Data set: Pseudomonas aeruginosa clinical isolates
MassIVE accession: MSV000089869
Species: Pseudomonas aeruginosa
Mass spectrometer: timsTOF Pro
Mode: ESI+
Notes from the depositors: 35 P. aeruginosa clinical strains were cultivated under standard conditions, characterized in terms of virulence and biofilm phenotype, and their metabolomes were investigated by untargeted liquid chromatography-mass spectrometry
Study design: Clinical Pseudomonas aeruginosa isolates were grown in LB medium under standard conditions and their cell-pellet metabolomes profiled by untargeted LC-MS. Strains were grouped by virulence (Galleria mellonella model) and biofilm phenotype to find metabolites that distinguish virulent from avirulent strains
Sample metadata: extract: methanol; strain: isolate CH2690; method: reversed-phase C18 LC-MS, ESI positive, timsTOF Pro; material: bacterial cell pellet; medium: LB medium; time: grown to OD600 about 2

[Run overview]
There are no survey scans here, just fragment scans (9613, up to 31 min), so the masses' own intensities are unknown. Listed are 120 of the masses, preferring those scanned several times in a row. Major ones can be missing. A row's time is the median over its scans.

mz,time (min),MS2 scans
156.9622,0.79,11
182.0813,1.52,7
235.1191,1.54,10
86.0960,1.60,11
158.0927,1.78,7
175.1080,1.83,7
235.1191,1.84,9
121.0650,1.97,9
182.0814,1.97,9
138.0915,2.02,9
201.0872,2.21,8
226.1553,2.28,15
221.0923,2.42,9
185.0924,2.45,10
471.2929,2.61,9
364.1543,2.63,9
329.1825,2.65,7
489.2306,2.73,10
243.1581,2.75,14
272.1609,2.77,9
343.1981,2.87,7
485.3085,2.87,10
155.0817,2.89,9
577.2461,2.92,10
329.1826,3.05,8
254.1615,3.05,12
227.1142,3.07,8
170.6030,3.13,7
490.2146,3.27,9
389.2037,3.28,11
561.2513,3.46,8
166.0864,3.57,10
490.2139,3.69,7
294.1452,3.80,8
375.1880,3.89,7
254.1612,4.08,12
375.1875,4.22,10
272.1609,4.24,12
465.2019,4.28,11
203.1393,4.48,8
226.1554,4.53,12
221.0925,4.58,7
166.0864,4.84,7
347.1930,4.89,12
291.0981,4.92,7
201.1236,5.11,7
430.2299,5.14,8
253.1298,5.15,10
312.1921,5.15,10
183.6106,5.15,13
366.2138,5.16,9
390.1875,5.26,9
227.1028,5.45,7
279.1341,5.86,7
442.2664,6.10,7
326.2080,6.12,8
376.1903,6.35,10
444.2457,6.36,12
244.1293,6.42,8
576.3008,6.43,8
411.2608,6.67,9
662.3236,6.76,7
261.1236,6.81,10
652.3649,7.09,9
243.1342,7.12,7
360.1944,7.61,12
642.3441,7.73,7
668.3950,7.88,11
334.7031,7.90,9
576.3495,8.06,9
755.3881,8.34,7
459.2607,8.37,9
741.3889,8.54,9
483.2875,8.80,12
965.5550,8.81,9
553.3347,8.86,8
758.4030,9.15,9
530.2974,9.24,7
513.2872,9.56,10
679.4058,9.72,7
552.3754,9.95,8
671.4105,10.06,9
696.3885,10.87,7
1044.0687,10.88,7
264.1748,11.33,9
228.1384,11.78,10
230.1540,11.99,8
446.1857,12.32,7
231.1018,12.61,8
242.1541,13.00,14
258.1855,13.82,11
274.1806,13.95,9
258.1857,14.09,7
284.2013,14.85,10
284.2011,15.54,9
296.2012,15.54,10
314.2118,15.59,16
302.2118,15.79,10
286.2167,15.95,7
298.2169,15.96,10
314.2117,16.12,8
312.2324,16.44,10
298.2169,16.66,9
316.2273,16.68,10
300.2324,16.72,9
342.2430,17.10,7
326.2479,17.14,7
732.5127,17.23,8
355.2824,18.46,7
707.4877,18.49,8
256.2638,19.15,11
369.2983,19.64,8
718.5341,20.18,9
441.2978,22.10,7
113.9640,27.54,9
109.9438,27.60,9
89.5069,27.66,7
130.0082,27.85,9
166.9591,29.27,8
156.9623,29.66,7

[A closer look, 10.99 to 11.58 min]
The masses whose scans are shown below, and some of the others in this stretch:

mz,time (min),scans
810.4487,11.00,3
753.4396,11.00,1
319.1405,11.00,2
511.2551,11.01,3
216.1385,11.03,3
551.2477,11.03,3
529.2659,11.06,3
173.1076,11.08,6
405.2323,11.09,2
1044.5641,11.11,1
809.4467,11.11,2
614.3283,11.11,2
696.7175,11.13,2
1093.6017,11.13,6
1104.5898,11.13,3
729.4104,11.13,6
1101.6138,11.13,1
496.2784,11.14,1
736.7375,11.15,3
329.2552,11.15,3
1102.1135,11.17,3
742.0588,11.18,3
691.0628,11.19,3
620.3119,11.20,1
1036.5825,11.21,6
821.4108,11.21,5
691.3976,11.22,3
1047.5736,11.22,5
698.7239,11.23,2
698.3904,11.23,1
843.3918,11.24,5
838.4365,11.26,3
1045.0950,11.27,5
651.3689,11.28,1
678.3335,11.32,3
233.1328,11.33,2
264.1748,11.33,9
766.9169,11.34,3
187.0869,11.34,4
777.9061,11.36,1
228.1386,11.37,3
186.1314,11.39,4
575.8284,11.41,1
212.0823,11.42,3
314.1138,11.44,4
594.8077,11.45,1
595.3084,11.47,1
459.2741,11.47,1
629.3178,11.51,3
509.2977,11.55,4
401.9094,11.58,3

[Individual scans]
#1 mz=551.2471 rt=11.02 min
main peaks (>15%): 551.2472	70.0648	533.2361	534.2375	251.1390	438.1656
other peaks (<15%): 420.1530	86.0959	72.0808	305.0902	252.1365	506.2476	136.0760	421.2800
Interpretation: Neutral losses: H2O to 533.2361. Small ions: 136.0760 C8H10NO+, 86.0959 C5H12N+, 72.0808 C4H10N+, 70.0648 C4H8N+. Often a marker: 86.0959 (leucine or isoleucine immonium), 70.0648 (proline immonium); isomers are possible.

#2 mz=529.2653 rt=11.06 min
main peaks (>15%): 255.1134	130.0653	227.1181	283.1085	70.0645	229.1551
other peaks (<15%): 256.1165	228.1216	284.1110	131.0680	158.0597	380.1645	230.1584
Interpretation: Small ions: 130.0653 C9H8N+, 70.0645 C4H8N+. Often a marker: 130.0653 (indole methylene), 70.0645 (proline immonium); isomers are possible.

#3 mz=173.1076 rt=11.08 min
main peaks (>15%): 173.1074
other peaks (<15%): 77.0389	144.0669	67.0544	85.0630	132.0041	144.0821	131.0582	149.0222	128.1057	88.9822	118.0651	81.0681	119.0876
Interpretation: Tentative composition C11H13N2+.

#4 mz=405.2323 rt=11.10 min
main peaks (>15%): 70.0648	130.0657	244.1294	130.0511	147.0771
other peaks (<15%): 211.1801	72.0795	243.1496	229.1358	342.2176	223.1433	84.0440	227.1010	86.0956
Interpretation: Small ions: 147.0771 C5H11N2O3+, 130.0657 C9H8N+, 84.0440 C4H6NO+, 70.0648 C4H8N+. Often a marker: 130.0657 (indole methylene), 70.0648 (proline immonium); isomers are possible.

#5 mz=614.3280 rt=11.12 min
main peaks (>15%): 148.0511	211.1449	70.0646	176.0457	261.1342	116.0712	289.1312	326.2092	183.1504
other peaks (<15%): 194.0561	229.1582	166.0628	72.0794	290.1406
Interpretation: Small ions: 116.0712 C5H10NO2+, 70.0646 C4H8N+. Often a marker: 70.0646 (proline immonium); isomers are possible.

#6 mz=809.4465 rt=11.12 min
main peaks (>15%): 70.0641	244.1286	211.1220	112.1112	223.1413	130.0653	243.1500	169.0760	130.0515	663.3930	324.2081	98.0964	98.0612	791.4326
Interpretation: Small ions: 130.0653 C9H8N+, 98.0964 C6H12N+. Often a marker: 130.0653 (indole methylene); isomers are possible.

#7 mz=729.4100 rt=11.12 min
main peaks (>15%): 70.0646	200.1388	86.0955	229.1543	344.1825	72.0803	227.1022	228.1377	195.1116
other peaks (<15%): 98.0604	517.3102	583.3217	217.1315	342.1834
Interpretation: Small ions: 98.0604 C5H8NO+, 72.0803 C4H10N+, 70.0646 C4H8N+. Often a marker: 70.0646 (proline immonium); isomers are possible.

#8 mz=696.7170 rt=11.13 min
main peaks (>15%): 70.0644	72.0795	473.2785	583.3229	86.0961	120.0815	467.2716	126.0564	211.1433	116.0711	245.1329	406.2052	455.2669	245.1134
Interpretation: Small ions: 120.0815 C8H10N+, 116.0711 C5H10NO2+, 86.0961 C5H12N+. Often a marker: 120.0815 (phenylalanine immonium), 86.0961 (leucine or isoleucine immonium); isomers are possible.

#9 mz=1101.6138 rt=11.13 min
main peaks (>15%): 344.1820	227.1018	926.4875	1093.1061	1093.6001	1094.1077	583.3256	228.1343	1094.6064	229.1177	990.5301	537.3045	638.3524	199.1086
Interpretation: No confident match or formula.

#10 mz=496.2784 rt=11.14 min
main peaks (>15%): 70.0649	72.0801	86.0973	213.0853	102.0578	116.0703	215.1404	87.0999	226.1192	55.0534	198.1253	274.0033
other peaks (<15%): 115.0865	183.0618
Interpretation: Small ions: 116.0703 C5H10NO2+, 115.0865 C5H11N2O+, 70.0649 C4H8N+. Often a marker: 70.0649 (proline immonium); isomers are possible.

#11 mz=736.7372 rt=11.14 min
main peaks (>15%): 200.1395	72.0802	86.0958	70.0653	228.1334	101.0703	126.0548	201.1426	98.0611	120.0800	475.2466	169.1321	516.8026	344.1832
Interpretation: Small ions: 126.0548 C6H8NO2+, 101.0703 C4H9N2O+, 72.0802 C4H10N+, 70.0653 C4H8N+. Often a marker: 70.0653 (proline immonium); isomers are possible.

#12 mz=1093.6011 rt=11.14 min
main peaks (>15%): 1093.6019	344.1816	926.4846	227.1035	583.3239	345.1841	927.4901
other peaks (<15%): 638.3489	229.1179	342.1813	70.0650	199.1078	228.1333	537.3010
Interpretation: Small ions: 70.0650 C4H8N+. Often a marker: 70.0650 (proline immonium); isomers are possible.

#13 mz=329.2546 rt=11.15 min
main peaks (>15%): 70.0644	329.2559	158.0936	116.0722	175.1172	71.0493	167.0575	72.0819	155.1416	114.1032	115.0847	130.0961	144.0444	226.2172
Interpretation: [M+H]+ of C16H32N4O3; a weak lead is C10:0 N-Acyl Arginine, CCCCCCCCCC(=O)NC(CCCNC(=N)N)C(=O)O or something close to it. This structure is predicted, not taken from a compound database. (p = 0.74). Likely class: Carboxylic acids and derivatives.
Peak assignments:
70.0644 C4H8N+
71.0493 C4H7O+
114.1032 C5H12N3+
144.0444 C9H6NO+
167.0575 C8H9NO3+•
226.2172 C14H28NO+
329.2559 precursor

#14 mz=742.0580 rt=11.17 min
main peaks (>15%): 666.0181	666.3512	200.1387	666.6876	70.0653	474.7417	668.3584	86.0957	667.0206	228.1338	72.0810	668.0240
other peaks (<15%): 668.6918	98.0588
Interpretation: Small ions: 72.0810 C4H10N+, 70.0653 C4H8N+. Often a marker: 70.0653 (proline immonium); isomers are possible.

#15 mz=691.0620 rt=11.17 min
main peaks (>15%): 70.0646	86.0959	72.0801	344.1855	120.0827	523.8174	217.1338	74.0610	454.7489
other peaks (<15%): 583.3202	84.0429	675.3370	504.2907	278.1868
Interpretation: Small ions: 86.0959 C5H12N+, 70.0646 C4H8N+. Often a marker: 86.0959 (leucine or isoleucine immonium), 70.0646 (proline immonium); isomers are possible.

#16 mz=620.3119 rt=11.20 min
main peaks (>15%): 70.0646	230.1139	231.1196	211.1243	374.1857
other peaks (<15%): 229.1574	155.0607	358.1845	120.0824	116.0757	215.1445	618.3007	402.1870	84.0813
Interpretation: Small ions: 84.0813 C5H10N+, 70.0646 C4H8N+. Often a marker: 70.0646 (proline immonium); isomers are possible.

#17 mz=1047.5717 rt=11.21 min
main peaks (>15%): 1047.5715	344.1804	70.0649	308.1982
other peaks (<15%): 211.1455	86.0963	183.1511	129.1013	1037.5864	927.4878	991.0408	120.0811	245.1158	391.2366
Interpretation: Small ions: 120.0811 C8H10N+, 86.0963 C5H12N+, 70.0649 C4H8N+. Often a marker: 120.0811 (phenylalanine immonium), 86.0963 (leucine or isoleucine immonium), 70.0649 (proline immonium); isomers are possible.

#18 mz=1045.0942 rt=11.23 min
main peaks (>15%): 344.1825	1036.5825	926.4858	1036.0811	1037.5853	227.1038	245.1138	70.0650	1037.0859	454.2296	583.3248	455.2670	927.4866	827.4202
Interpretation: Small ions: 70.0650 C4H8N+. Often a marker: 70.0650 (proline immonium); isomers are possible.

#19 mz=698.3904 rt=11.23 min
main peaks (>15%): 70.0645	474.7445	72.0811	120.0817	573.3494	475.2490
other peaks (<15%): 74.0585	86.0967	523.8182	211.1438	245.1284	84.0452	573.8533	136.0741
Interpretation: Small ions: 86.0967 C5H12N+, 72.0811 C4H10N+, 70.0645 C4H8N+. Often a marker: 70.0645 (proline immonium); isomers are possible.

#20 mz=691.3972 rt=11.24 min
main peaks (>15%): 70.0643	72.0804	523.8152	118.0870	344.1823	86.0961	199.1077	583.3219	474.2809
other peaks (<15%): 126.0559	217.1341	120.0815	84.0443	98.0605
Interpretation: Small ions: 120.0815 C8H10N+, 118.0870 C5H12NO2+, 98.0605 C5H8NO+, 86.0961 C5H12N+, 84.0443 C4H6NO+, 72.0804 C4H10N+. Often a marker: 86.0961 (leucine or isoleucine immonium); isomers are possible.

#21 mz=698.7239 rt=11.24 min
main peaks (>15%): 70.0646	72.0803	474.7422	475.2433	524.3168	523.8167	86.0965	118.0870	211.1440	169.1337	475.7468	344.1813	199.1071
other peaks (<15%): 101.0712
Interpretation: Small ions: 169.1337 C9H17N2O+, 118.0870 C5H12NO2+, 101.0712 C4H9N2O+, 86.0965 C5H12N+, 72.0803 C4H10N+, 70.0646 C4H8N+. Often a marker: 86.0965 (leucine or isoleucine immonium), 70.0646 (proline immonium); isomers are possible.

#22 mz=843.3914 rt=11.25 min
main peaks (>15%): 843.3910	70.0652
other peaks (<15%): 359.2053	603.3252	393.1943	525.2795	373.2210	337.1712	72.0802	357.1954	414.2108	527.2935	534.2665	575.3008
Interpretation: Small ions: 72.0802 C4H10N+, 70.0652 C4H8N+. Often a marker: 70.0652 (proline immonium); isomers are possible.

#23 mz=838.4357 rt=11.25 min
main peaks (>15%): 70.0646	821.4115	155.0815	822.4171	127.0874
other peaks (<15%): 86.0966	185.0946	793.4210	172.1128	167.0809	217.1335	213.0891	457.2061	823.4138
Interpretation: Neutral losses: NH3 to 821.4115. Small ions: 172.1128 C12H14N+, 155.0815 C7H11N2O2+, 86.0966 C5H12N+, 70.0646 C4H8N+. Often a marker: 70.0646 (proline immonium); isomers are possible.

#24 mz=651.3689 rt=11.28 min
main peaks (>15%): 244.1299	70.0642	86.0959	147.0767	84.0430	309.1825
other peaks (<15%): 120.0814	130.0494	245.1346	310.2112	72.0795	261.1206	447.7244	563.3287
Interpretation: Tentative composition C31H51N6O9+. This scan alone may not settle the call. (p = 0.64).
Peak assignments:
70.0642 C4H8N+
86.0959 C5H12N+
120.0814 C8H10N+
130.0494 C5H8NO3+
147.0767 C5H11N2O3+
244.1299 C10H18N3O4+

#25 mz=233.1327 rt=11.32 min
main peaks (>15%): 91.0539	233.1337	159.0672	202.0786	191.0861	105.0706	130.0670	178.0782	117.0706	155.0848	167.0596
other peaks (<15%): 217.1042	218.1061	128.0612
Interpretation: Composition C18H17+; not identified further. This scan alone may not settle the call. (p = 0.98).
Peak assignments:
91.0539 C7H7+
105.0706 C8H9+
117.0706 C9H9+
155.0848 C12H11+ (loss of C6H6)
178.0782 C14H10+•
191.0861 C15H11+ (loss of C3H6)
233.1337 precursor

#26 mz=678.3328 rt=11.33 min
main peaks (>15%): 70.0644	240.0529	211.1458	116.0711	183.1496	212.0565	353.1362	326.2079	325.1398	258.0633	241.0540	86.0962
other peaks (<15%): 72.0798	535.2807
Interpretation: Small ions: 116.0711 C5H10NO2+, 86.0962 C5H12N+. Often a marker: 86.0962 (leucine or isoleucine immonium); isomers are possible.

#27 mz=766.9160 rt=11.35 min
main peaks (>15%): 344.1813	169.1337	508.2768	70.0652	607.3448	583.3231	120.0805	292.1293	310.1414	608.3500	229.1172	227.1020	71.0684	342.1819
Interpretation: Small ions: 169.1337 C9H17N2O+, 120.0805 C8H10N+, 70.0652 C4H8N+. Often a marker: 120.0805 (phenylalanine immonium), 70.0652 (proline immonium); isomers are possible.

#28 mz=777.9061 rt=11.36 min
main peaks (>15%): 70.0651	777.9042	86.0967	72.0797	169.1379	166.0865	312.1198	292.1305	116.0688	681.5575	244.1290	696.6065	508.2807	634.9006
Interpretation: Small ions: 86.0967 C5H12N+, 70.0651 C4H8N+. Often a marker: 86.0967 (leucine or isoleucine immonium), 70.0651 (proline immonium); isomers are possible.

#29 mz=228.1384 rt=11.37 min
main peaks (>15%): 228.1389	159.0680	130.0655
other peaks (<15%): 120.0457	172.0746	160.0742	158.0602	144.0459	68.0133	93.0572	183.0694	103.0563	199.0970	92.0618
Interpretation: Ion C15H18NO+, likely [M+H]+ of C15H17NO; structure open. This scan alone may not settle the call. (p = 0.71).
Ranked candidates for C15H17NO [M+H]+:
2-[(E)-3-methylpent-2-enyl]-1H-quinolin-4-one, CCC(C)=CCc1cc(=O)c2ccccc2[nH]1: 0.11
2,2-dimethyl-1,3,4,10-tetrahydroacridin-9-one, CC1(C)CCc2[nH]c3ccccc3c(=O)c2C1: 0.04
not listed: 0.85
Peak assignments:
68.0133 C3H2NO+
130.0655 C9H8N+ (loss of C6H10O)
158.0602 C10H8NO+ (loss of C5H10)
159.0680 C10H9NO+•
228.1389 precursor

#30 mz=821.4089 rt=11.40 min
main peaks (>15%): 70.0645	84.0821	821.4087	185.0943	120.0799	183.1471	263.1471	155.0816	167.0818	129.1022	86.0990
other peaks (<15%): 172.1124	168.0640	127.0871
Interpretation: Small ions: 172.1124 C12H14N+, 167.0818 C8H11N2O2+, 155.0816 C7H11N2O2+, 129.1022 C6H13N2O+, 127.0871 C6H11N2O+.

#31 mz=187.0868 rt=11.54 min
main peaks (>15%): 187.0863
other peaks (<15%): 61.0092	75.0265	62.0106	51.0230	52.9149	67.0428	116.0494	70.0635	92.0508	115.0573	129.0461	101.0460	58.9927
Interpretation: Tentative composition C11H11N2O+. This scan alone may not settle the call.

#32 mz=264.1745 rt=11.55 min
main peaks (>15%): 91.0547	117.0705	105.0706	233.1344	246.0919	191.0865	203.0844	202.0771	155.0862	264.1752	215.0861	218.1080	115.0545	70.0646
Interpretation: [M+H]+ of C19H21N; a weak lead is Nortriptyline, CNCCC=C1c2ccccc2CCc2ccccc21 or something close to it. (p = 0.59). Likely class: Dibenzocycloheptenes.
Ranked candidates for C19H21N [M+H]+:
Nortriptyline, CNCCC=C1c2ccccc2CCc2ccccc21: 0.43
not listed: 0.57
Peak assignments:
70.0646 C4H8N+
91.0547 C7H7+
105.0706 C8H9+
115.0545 C9H7+
117.0705 C9H9+
155.0862 C12H11+
191.0865 C15H11+ (loss of C4H11N)
264.1752 precursor

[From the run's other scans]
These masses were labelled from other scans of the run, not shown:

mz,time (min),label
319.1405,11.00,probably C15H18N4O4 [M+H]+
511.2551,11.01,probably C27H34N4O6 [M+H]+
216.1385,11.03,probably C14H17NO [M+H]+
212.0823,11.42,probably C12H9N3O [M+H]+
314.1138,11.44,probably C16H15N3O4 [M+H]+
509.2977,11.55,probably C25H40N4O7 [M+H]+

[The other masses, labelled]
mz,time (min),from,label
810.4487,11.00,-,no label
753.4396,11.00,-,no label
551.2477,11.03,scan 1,no label
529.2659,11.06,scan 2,no label
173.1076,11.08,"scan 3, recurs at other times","tentatively C11H13N2+ (perhaps background, or a peak's tail)"
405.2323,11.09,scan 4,no label
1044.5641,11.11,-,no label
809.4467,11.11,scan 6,no label
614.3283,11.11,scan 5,no label
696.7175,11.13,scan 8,no label
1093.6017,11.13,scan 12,no label
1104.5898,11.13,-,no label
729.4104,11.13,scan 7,no label
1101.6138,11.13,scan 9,no label
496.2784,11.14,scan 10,no label
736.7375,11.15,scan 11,no label
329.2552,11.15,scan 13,"tentatively C10:0 N-Acyl Arginine or an isomer, C16H32N4O3 [M+H]+"
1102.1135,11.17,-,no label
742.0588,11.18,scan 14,no label
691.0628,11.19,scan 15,no label
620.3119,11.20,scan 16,no label
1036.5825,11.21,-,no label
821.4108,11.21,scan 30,no label
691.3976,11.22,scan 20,no label
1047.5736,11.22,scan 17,no label
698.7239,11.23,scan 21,no label
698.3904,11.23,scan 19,no label
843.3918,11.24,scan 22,no label
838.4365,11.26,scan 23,no label
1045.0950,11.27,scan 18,no label
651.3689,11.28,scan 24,tentatively C31H51N6O9+
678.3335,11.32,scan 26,no label
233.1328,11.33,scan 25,probably C18H17+
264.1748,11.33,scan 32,"tentatively Nortriptyline or an isomer, C19H21N [M+H]+"
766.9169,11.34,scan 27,no label
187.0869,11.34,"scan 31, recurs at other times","tentatively C11H11N2O+ (perhaps background, or a peak's tail)"
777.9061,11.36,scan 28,no label
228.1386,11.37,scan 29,probably C15H17NO [M+H]+
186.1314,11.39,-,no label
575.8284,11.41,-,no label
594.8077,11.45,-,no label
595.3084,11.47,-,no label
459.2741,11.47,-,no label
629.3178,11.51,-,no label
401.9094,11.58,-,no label